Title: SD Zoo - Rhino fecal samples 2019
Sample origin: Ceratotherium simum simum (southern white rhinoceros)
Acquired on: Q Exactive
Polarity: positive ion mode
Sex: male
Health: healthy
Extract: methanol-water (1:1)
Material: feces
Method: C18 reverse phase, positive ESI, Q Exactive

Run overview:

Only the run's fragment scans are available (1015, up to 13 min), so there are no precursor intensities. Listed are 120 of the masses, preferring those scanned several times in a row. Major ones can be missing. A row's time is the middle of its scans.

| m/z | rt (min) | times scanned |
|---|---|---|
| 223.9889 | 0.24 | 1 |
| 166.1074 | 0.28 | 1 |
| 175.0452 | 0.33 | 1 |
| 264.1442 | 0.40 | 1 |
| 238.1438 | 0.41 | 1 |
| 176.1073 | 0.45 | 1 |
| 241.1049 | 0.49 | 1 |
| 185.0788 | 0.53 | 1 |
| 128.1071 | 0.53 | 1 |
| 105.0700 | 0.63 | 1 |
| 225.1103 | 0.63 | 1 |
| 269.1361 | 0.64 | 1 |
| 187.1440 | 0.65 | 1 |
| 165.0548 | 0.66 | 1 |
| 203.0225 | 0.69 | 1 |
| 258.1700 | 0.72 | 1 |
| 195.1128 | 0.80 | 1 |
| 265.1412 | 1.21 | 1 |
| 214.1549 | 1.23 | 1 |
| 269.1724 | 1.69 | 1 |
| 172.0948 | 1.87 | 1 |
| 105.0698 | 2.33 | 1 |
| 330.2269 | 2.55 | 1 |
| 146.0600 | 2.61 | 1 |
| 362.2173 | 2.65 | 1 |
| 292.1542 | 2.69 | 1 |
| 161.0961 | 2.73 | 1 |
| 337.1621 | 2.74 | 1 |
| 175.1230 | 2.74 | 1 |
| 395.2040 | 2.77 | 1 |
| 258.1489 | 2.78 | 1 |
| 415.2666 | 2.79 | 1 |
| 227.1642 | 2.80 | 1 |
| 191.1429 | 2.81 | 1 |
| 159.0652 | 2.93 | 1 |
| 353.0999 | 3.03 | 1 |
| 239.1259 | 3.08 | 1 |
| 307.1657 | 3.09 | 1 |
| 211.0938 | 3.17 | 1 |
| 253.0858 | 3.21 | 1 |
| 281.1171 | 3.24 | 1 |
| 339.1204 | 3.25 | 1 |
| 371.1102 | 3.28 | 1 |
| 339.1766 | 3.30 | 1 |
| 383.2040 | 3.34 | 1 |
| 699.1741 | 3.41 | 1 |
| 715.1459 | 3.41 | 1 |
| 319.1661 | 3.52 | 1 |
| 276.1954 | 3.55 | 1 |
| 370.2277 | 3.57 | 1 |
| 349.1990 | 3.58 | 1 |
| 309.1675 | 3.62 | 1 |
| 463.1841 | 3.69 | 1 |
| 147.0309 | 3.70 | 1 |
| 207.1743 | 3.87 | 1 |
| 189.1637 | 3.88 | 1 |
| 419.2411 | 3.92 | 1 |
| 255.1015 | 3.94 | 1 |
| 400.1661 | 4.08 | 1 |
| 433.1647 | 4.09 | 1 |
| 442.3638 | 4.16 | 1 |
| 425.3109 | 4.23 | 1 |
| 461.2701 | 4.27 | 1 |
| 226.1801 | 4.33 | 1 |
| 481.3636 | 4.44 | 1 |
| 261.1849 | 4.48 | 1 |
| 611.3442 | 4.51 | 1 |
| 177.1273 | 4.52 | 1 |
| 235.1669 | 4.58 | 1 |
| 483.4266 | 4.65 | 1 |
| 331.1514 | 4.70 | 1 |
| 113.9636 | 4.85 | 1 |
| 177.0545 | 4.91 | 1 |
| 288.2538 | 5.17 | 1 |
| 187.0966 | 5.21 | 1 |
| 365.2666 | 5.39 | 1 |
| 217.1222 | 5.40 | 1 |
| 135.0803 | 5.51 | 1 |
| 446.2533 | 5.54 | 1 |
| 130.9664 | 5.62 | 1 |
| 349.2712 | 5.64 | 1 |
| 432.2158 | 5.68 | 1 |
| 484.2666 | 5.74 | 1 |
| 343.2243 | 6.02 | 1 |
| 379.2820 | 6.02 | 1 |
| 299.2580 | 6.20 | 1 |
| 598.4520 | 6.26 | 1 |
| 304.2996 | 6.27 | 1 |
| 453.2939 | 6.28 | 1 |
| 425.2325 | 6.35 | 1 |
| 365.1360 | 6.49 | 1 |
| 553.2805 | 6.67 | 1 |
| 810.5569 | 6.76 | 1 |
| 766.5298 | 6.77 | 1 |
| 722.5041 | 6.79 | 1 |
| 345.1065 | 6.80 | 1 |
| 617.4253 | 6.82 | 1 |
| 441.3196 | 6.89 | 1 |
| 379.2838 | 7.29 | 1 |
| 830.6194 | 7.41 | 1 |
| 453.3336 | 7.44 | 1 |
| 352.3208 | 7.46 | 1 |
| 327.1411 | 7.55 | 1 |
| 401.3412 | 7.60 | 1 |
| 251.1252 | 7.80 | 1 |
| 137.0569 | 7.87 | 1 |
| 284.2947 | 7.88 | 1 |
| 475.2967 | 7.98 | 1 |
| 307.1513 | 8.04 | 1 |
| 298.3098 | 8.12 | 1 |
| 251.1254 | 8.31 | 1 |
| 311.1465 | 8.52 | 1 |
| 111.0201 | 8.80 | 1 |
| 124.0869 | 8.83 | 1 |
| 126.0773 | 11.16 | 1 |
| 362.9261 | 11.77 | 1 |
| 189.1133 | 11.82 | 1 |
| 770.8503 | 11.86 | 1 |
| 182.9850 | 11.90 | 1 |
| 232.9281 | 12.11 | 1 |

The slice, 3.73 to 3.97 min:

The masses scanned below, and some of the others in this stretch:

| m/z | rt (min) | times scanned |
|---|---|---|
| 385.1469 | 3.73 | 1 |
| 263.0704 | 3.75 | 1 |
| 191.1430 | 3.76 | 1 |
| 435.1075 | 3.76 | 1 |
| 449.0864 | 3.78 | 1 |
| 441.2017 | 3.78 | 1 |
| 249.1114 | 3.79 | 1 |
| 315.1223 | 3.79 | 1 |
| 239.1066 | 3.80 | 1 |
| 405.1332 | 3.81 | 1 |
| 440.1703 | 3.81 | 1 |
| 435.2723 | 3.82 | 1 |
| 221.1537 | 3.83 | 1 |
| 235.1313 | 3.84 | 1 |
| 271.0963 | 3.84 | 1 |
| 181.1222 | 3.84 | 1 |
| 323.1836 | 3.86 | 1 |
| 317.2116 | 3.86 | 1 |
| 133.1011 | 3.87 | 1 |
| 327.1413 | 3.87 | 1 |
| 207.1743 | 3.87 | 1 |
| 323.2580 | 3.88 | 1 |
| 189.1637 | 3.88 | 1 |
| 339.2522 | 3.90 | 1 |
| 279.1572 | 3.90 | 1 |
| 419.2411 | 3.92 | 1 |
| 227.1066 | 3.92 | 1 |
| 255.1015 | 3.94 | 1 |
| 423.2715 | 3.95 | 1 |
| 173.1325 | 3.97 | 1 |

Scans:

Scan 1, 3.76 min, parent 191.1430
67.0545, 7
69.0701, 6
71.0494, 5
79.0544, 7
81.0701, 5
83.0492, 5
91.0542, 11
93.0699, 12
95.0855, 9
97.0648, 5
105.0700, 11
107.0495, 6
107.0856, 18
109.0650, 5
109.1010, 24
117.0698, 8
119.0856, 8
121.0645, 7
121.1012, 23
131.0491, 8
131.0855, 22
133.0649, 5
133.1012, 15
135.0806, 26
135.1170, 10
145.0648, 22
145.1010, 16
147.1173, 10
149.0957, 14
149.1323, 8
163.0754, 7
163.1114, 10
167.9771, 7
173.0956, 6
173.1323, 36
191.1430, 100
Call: Composition C13H19O+; not identified further.
Fragment ions: 191.1430 C13H19O+ precursor; 173.1323 C13H17+ (loss of H2O); 163.1114 C11H15O+ (loss of C2H4); 149.1323 C11H17+ (loss of C2H2O); 149.0957 C10H13O+ (loss of C3H6); 147.1173 C11H15+ (loss of C2H4O); 145.1010 C11H13+ (loss of C2H6O); 135.1170 C10H15+ (loss of C3H4O); 135.0806 C9H11O+ (loss of C4H8); 133.1012 C10H13+ (loss of C3H6O); 133.0649 C9H9O+ (loss of C4H10); 131.0855 C10H11+ (loss of C3H8O); 121.1012 C9H13+ (loss of C4H6O); 121.0645 C8H9O+ (loss of C5H10); 119.0856 C9H11+ (loss of C4H8O); 117.0698 C9H9+ (loss of C4H10O); 109.1010 C8H13+ (loss of C5H6O); 109.0650 C7H9O+ (loss of C6H10); 107.0856 C8H11+ (loss of C5H8O); 107.0495 C7H7O+ (loss of C6H12); 105.0700 C8H9+ (loss of C5H10O); 97.0648 C6H9O+ (loss of C7H10); 95.0855 C7H11+ (loss of C6H8O); 93.0699 C7H9+ (loss of C6H10O); 91.0542 C7H7+; 83.0492 C5H7O+; 81.0701 C6H9+; 79.0544 C6H7+; 71.0494 C4H7O+; 69.0701 C5H9+; 67.0545 C5H7+
Structure candidates for C13H18O [M+H]+, most likely first: 4-(2,6,6-trimethylcyclohex-2-en-1-ylidene)but-3-en-2-one, CC(=O)C=C=C1C(C)=CCCC1(C)C 25%; 4-(6,6-dimethyl-2-bicyclo[3.1.1]hept-2-enyl)but-3-en-2-one, CC(=O)C=CC1=CCC2CC1C2(C)C 7%; 6,10-dimethylundeca-3,5,7,9-tetraen-2-one, CC(=O)C=CC=C(C)C=CC=C(C)C 4%; CC(=O)C=CC1=C(C)CC2C1C2(C)C 4%; something else 60%

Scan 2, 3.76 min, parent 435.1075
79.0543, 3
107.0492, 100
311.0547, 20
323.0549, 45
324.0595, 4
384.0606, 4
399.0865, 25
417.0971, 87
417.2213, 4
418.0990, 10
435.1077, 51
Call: Composition C24H19O8+; not identified further.
Fragment ions: 435.1077 C24H19O8+ precursor; 417.0971 C24H17O7+ (loss of H2O); 399.0865 C24H15O6+ (loss of 2 H2O); 323.0549 C18H11O6+; 311.0547 C17H11O6+; 107.0492 C7H7O+

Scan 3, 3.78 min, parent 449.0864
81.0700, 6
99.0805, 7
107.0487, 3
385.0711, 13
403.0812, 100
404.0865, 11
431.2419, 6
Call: Composition C24H17O9+; not identified further.
Fragment ions: 403.0812 C23H15O7+ (loss of CH2O2); 385.0711 C23H13O6+ (loss of CH2O2 + H2O)

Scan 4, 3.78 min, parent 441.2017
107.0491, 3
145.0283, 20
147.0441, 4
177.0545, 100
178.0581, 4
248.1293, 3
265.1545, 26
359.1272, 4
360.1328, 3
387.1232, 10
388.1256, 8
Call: Likely formula C24H28N2O6 ([M+H]+, ion C24H29N2O6+). Class: Cinnamic acids and derivatives.
Fragment ions: 265.1545 C14H21N2O3+; 177.0545 C10H9O3+; 145.0283 C9H5O2+

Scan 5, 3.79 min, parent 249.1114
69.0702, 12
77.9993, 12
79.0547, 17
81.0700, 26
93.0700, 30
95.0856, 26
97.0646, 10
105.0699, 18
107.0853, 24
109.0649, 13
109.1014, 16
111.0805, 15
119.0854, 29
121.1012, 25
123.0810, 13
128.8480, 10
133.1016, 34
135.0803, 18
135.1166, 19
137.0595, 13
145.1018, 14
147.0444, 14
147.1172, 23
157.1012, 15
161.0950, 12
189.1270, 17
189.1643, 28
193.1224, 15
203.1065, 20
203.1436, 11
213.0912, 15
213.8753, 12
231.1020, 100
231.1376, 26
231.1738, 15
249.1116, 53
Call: Best ion formula, uncertain: C14H17O4+.
Fragment ions: 249.1116 C14H17O4+ precursor; 231.1020 C14H15O3+ (loss of H2O); 213.0912 C14H13O2+ (loss of 2 H2O); 203.1065 C13H15O2+ (loss of CH2O2); 193.1224 C12H17O2+ (loss of C2O2); 157.1012 C12H13+ (loss of C2H4O4); 147.1172 C11H15+; 147.0444 C9H7O2+; 145.1018 C11H13+; 137.0595 C8H9O2+; 135.1166 C10H15+; 135.0803 C9H11O+; 133.1016 C10H13+; 123.0810 C8H11O+; 121.1012 C9H13+; 119.0854 C9H11+; 111.0805 C7H11O+; 109.1014 C8H13+; 109.0649 C7H9O+; 107.0853 C8H11+; 105.0699 C8H9+; 97.0646 C6H9O+; 95.0856 C7H11+; 93.0700 C7H9+; 81.0700 C6H9+; 79.0547 C6H7+; 69.0702 C5H9+

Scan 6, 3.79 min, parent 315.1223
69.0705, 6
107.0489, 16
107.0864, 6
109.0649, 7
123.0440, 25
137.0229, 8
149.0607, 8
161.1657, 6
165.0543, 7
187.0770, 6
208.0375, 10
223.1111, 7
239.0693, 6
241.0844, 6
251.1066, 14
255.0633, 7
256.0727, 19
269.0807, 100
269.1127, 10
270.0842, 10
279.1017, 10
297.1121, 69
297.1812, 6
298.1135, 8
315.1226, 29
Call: Likely formula C18H18O5 ([M+H]+, ion C18H19O5+). Class: 2-arylbenzofuran flavonoids.
Fragment ions: 315.1226 C18H19O5+ precursor; 297.1121 C18H17O4+ (loss of H2O); 279.1017 C18H15O3+ (loss of 2 H2O); 269.0807 C16H13O4+ (loss of C2H6O); 256.0727 C15H12O4+•; 251.1066 C17H15O2+ (loss of CH2O2 + H2O); 223.1111 C16H15O+ (loss of C2H4O4); 165.0543 C9H9O3+; 149.0607 C9H9O2+; 137.0229 C7H5O3+; 123.0440 C7H7O2+; 109.0649 C7H9O+; 107.0864 C8H11+; 107.0489 C7H7O+; 69.0705 C5H9+
Structure candidates for C18H18O5 [M+H]+, most likely first: COc1cc(CCCO)cc2cc(-c3ccc(O)c(O)c3)oc12 45%; COc1cc(CCCO)cc2cc(-c3cc(O)cc(O)c3)oc12 5%; COc1cccc2cc(-c3c(CCCO)ccc(O)c3O)oc12 4%; something else 46%

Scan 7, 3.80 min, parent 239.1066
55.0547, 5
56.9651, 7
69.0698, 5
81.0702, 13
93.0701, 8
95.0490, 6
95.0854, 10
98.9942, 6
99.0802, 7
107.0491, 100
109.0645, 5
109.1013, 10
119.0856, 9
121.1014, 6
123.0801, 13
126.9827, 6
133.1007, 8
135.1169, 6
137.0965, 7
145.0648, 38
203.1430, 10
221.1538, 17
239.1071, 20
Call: Composition C16H15O2+; not identified further.
Fragment ions: 239.1071 C16H15O2+ precursor; 145.0648 C10H9O+ (loss of C6H6O); 123.0801 C8H11O+; 119.0856 C9H11+; 109.0645 C7H9O+; 107.0491 C7H7O+; 95.0490 C6H7O+; 93.0701 C7H9+; 81.0702 C6H9+; 69.0698 C5H9+; 55.0547 C4H7+

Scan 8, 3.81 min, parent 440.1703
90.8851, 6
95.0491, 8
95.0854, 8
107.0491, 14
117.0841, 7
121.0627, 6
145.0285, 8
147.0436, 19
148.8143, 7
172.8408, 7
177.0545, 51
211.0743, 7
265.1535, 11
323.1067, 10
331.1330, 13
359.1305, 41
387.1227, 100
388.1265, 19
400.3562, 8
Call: Fragments with one fitting formula: 107.0491 C7H7O+, 95.0854 C7H11+, 95.0491 C6H7O+.

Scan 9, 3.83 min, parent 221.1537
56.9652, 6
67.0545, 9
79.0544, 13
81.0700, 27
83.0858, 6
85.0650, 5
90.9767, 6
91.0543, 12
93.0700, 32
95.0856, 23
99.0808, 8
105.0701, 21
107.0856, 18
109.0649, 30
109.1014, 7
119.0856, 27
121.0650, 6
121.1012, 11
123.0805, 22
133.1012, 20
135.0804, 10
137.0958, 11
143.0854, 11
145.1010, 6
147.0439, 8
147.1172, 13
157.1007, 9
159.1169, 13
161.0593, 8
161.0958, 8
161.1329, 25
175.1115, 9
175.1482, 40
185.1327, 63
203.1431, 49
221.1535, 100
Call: Composition C14H21O2+; not identified further.
Fragment ions: 221.1535 C14H21O2+ precursor; 203.1431 C14H19O+ (loss of H2O); 185.1327 C14H17+ (loss of 2 H2O); 175.1482 C13H19+ (loss of CH2O2); 175.1115 C12H15O+ (loss of C2H6O); 161.1329 C12H17+ (loss of C2H4O2); 161.0958 C11H13O+ (loss of C3H8O); 159.1169 C12H15+ (loss of C2H6O2); 157.1007 C12H13+; 147.1172 C11H15+ (loss of C3H6O2); 145.1010 C11H13+ (loss of C3H8O2); 143.0854 C11H11+; 137.0958 C9H13O+ (loss of C5H8O); 135.0804 C9H11O+ (loss of C5H10O); 133.1012 C10H13+ (loss of C4H8O2); 123.0805 C8H11O+ (loss of C6H10O); 121.1012 C9H13+; 121.0650 C8H9O+; 119.0856 C9H11+; 109.1014 C8H13+; 109.0649 C7H9O+; 107.0856 C8H11+; 105.0701 C8H9+; 99.0808 C6H11O+; 95.0856 C7H11+; 93.0700 C7H9+; 91.0543 C7H7+; 85.0650 C5H9O+; 83.0858 C6H11+; 81.0700 C6H9+; 79.0544 C6H7+; 67.0545 C5H7+

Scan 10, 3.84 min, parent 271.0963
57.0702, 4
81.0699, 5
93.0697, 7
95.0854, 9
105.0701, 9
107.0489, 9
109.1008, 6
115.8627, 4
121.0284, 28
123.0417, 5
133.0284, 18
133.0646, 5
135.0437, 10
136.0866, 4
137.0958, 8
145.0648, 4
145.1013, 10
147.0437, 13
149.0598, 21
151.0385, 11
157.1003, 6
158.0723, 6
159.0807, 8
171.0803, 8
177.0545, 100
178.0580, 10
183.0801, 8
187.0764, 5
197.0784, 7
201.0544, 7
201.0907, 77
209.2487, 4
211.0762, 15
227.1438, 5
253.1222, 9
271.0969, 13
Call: Likely formula C16H14O4 ([M+H]+, ion C16H15O4+).
Fragment ions: 271.0969 C16H15O4+ precursor; 211.0762 C14H11O2+ (loss of C2H4O2); 201.0907 C13H13O2+ (loss of C3H2O2); 201.0544 C12H9O3+ (loss of C4H6O); 183.0801 C13H11O+ (loss of C3H4O3); 177.0545 C10H9O3+ (loss of C6H6O); 171.0803 C12H11O+; 159.0807 C11H11O+; 157.1003 C12H13+; 151.0385 C8H7O3+; 149.0598 C9H9O2+; 147.0437 C9H7O2+; 145.0648 C10H9O+; 135.0437 C8H7O2+; 133.0646 C9H9O+; 133.0284 C8H5O2+; 121.0284 C7H5O2+; 107.0489 C7H7O+; 105.0701 C8H9+; 93.0697 C7H9+; 81.0699 C6H9+; 57.0702 C4H9+

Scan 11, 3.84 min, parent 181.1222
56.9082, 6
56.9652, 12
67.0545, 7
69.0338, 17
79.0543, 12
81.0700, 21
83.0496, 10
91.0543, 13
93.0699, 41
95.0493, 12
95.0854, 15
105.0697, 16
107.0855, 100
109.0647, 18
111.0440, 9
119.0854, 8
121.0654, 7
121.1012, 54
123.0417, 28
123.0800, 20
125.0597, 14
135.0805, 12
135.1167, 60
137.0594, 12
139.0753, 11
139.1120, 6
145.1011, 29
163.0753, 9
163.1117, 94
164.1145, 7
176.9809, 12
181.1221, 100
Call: Formula C11H16O2, ion [M+H]+. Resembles Dihydroactinidiolide (CC1(C)CCCC2(C)OC(=O)C=C12) but not peak for peak; possibly an isomer. Class: Organoheterocyclic compounds > Benzofurans.
Fragment ions: 181.1221 C11H17O2+ precursor; 163.1117 C11H15O+ (loss of H2O); 145.1011 C11H13+ (loss of 2 H2O); 139.0753 C8H11O2+ (loss of C3H6); 135.1167 C10H15+ (loss of CH2O2); 125.0597 C7H9O2+ (loss of C4H8); 123.0800 C8H11O+ (loss of C3H6O); 121.1012 C9H13+ (loss of C2H4O2); 121.0654 C8H9O+ (loss of C3H8O); 119.0854 C9H11+ (loss of C2H6O2); 111.0440 C6H7O2+ (loss of C5H10); 107.0855 C8H11+ (loss of C3H6O2); 105.0697 C8H9+ (loss of C3H8O2); 95.0854 C7H11+ (loss of C4H6O2); 93.0699 C7H9+ (loss of C4H8O2); 91.0543 C7H7+ (loss of C4H10O2); 81.0700 C6H9+; 79.0543 C6H7+; 69.0338 C4H5O+; 67.0545 C5H7+

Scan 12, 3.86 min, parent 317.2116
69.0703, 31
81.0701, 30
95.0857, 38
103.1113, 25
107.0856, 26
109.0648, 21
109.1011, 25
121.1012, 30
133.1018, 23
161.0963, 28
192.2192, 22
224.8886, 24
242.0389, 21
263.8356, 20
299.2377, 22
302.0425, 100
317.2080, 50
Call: Fragments with one fitting formula: 121.1012 C9H13+, 109.1011 C8H13+, 109.0648 C7H9O+, 107.0856 C8H11+, 103.1113 C6H15O+, 95.0857 C7H11+, 81.0701 C6H9+, 69.0703 C5H9+.

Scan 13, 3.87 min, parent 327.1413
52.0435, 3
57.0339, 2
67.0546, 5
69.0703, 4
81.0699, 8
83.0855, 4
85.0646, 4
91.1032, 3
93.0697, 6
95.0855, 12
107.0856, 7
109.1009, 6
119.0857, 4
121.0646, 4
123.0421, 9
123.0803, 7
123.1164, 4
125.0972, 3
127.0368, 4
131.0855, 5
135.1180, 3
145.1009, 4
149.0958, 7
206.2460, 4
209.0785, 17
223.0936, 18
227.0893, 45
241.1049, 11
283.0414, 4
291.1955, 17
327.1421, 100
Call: Likely formula C14H24O7 ([M+Na]+, ion C14H24NaO7+).
Fragment ions: 327.1421 C14H24NaO7+ precursor; 241.1049 C10H18NaO5+ (loss of C4H6O2); 227.0893 C9H16NaO5+; 223.0936 C10H16NaO4+; 209.0785 C9H14NaO4+; 149.0958 C10H13O+; 145.1009 C11H13+; 131.0855 C10H11+; 127.0368 C4H8NaO3+; 123.1164 C9H15+; 123.0803 C8H11O+; 123.0421 C5H8NaO2+; 121.0646 C8H9O+; 119.0857 C9H11+; 109.1009 C8H13+; 107.0856 C8H11+; 95.0855 C7H11+; 93.0697 C7H9+; 85.0646 C5H9O+; 83.0855 C6H11+; 81.0699 C6H9+; 69.0703 C5H9+; 67.0546 C5H7+; 57.0339 C3H5O+

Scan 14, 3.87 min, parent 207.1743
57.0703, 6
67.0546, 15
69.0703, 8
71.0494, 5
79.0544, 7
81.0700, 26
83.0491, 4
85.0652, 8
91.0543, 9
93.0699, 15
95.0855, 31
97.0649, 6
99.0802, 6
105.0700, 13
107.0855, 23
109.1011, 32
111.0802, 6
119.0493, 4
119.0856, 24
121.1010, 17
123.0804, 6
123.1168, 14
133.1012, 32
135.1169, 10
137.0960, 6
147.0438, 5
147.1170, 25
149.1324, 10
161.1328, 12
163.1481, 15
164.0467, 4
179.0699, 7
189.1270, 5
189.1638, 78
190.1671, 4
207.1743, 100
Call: Composition C14H23O+; not identified further.
Fragment ions: 207.1743 C14H23O+ precursor; 189.1638 C14H21+ (loss of H2O); 163.1481 C12H19+ (loss of C2H4O); 161.1328 C12H17+ (loss of C2H6O); 149.1324 C11H17+ (loss of C3H6O); 147.1170 C11H15+ (loss of C3H8O); 137.0960 C9H13O+ (loss of C5H10); 135.1169 C10H15+ (loss of C4H8O); 133.1012 C10H13+ (loss of C4H10O); 123.1168 C9H15+ (loss of C5H8O); 123.0804 C8H11O+ (loss of C6H12); 121.1010 C9H13+ (loss of C5H10O); 119.0856 C9H11+ (loss of C5H12O); 111.0802 C7H11O+ (loss of C7H12); 109.1011 C8H13+ (loss of C6H10O); 107.0855 C8H11+; 105.0700 C8H9+; 99.0802 C6H11O+; 97.0649 C6H9O+; 95.0855 C7H11+; 93.0699 C7H9+; 91.0543 C7H7+; 85.0652 C5H9O+; 83.0491 C5H7O+; 81.0700 C6H9+; 79.0544 C6H7+; 71.0494 C4H7O+; 69.0703 C5H9+; 67.0546 C5H7+; 57.0703 C4H9+

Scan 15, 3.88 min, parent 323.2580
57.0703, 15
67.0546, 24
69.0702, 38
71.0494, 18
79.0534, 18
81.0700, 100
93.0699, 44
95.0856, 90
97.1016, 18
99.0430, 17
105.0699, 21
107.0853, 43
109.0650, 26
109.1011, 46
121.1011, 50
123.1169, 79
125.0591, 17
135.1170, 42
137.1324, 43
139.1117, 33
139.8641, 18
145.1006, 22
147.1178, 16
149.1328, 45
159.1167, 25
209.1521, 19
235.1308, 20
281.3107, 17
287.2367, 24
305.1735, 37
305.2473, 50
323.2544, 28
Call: Composition C20H35O3+; not identified further.
Fragment ions: 323.2544 C20H35O3+ precursor; 305.2473 C20H33O2+ (loss of H2O); 287.2367 C20H31O+ (loss of 2 H2O); 159.1167 C12H15+; 149.1328 C11H17+; 147.1178 C11H15+; 145.1006 C11H13+; 139.1117 C9H15O+; 137.1324 C10H17+; 135.1170 C10H15+; 125.0591 C7H9O2+; 123.1169 C9H15+; 121.1011 C9H13+; 109.1011 C8H13+; 109.0650 C7H9O+; 107.0853 C8H11+; 105.0699 C8H9+; 97.1016 C7H13+; 95.0856 C7H11+; 93.0699 C7H9+; 81.0700 C6H9+; 79.0534 C6H7+; 71.0494 C4H7O+; 69.0702 C5H9+; 67.0546 C5H7+; 57.0703 C4H9+

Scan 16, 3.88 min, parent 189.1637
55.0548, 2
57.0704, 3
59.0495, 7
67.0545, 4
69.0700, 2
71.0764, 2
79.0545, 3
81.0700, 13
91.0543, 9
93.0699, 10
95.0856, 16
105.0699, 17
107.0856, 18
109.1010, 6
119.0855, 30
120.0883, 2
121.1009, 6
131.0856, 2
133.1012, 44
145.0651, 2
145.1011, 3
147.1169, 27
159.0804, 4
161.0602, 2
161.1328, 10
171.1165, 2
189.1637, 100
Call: Composition C14H21+; not identified further.
Fragment ions: 189.1637 C14H21+ precursor; 161.1328 C12H17+ (loss of C2H4); 147.1169 C11H15+ (loss of C3H6); 145.1011 C11H13+ (loss of C3H8); 133.1012 C10H13+ (loss of C4H8); 131.0856 C10H11+ (loss of C4H10); 121.1009 C9H13+ (loss of C5H8); 119.0855 C9H11+ (loss of C5H10); 109.1010 C8H13+ (loss of C6H8); 107.0856 C8H11+ (loss of C6H10); 105.0699 C8H9+ (loss of C6H12); 95.0856 C7H11+ (loss of C7H10); 93.0699 C7H9+ (loss of C7H12); 91.0543 C7H7+ (loss of C7H14); 81.0700 C6H9+; 79.0545 C6H7+; 69.0700 C5H9+; 67.0545 C5H7+; 57.0704 C4H9+; 55.0548 C4H7+

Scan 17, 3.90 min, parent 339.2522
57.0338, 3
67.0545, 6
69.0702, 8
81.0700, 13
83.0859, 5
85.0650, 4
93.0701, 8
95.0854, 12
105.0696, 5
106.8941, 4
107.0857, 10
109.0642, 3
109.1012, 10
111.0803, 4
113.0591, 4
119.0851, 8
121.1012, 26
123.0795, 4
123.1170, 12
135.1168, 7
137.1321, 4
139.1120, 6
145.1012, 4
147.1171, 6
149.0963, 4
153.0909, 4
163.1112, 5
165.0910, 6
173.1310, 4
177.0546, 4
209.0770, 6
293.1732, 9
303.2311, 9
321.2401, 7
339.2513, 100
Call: Likely formula C20H34O4 ([M+H]+, ion C20H35O4+).
Fragment ions: 339.2513 C20H35O4+ precursor; 303.2311 C20H31O2+ (loss of 2 H2O); 165.0910 C10H13O2+; 163.1112 C11H15O+; 153.0909 C9H13O2+; 149.0963 C10H13O+; 147.1171 C11H15+; 145.1012 C11H13+; 139.1120 C9H15O+; 137.1321 C10H17+; 135.1168 C10H15+; 123.1170 C9H15+; 123.0795 C8H11O+; 121.1012 C9H13+; 119.0851 C9H11+; 113.0591 C6H9O2+; 111.0803 C7H11O+; 109.1012 C8H13+; 109.0642 C7H9O+; 107.0857 C8H11+; 105.0696 C8H9+; 95.0854 C7H11+; 93.0701 C7H9+; 85.0650 C5H9O+; 83.0859 C6H11+; 81.0700 C6H9+; 69.0702 C5H9+; 67.0545 C5H7+; 57.0338 C3H5O+

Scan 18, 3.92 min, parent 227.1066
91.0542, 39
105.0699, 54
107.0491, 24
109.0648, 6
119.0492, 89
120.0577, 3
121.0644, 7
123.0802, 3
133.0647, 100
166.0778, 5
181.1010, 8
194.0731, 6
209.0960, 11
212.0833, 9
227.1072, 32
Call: Composition C15H15O2+; not identified further.
Fragment ions: 227.1072 C15H15O2+ precursor; 209.0960 C15H13O+ (loss of H2O); 181.1010 C14H13+ (loss of CH2O2); 133.0647 C9H9O+ (loss of C6H6O); 121.0644 C8H9O+; 119.0492 C8H7O+; 109.0648 C7H9O+; 107.0491 C7H7O+; 105.0699 C8H9+; 91.0542 C7H7+

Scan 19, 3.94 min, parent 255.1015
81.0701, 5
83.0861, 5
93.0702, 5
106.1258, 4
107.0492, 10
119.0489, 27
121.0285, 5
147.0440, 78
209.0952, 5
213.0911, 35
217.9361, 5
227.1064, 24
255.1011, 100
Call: Composition C16H15O3+; not identified further.
Fragment ions: 255.1011 C16H15O3+ precursor; 227.1064 C15H15O2+ (loss of CO); 213.0911 C14H13O2+ (loss of C2H2O); 209.0952 C15H13O+ (loss of CH2O2); 147.0440 C9H7O2+; 121.0285 C7H5O2+; 119.0489 C8H7O+; 107.0492 C7H7O+; 93.0702 C7H9+; 81.0701 C6H9+
Structure candidates for C16H14O3 [M+H]+, most likely first: 3-(4-methoxyphenyl)-5-methyl-3H-1-benzofuran-2-one, COc1ccc(C2C(=O)Oc3ccc(C)cc32)cc1 6%; 3-(2-hydroxy-5-methylphenyl)-5-methyl-3H-1-benzofuran-2-one, Cc1ccc(O)c(C2C(=O)Oc3ccc(C)cc32)c1 4%; something else 90%

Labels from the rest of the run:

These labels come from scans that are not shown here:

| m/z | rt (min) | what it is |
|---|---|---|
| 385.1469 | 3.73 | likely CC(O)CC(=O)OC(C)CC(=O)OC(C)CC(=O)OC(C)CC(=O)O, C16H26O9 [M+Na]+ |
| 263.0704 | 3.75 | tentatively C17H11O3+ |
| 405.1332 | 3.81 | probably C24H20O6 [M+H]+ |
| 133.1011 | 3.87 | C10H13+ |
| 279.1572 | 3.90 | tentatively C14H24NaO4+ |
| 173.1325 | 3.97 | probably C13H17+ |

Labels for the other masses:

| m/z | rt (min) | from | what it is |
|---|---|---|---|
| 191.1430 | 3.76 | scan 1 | C13H19O+ |
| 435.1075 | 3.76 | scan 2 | C24H19O8+ |
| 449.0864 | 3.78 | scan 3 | C24H17O9+ |
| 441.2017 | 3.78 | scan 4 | probably C24H28N2O6 [M+H]+ |
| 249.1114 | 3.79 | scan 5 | tentatively C14H17O4+ |
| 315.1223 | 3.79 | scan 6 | probably C18H18O5 [M+H]+ |
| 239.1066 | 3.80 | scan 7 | C16H15O2+ |
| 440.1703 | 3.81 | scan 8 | unlabelled |
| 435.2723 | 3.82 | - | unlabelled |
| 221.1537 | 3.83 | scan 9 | C14H21O2+ |
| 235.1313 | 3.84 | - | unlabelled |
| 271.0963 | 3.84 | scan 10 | probably C16H14O4 [M+H]+ |
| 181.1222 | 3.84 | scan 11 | tentatively Dihydroactinidiolide or an isomer, C11H16O2 [M+H]+ |
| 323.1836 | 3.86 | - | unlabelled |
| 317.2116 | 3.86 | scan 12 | unlabelled |
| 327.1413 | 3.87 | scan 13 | probably C14H24O7 [M+Na]+ |
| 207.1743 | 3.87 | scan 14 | C14H23O+ |
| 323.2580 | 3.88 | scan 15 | C20H35O3+ |
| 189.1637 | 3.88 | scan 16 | C14H21+ |
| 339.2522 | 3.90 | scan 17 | probably C20H34O4 [M+H]+ |
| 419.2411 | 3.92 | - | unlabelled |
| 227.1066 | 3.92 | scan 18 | C15H15O2+ |
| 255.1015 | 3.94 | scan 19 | C16H15O3+ |
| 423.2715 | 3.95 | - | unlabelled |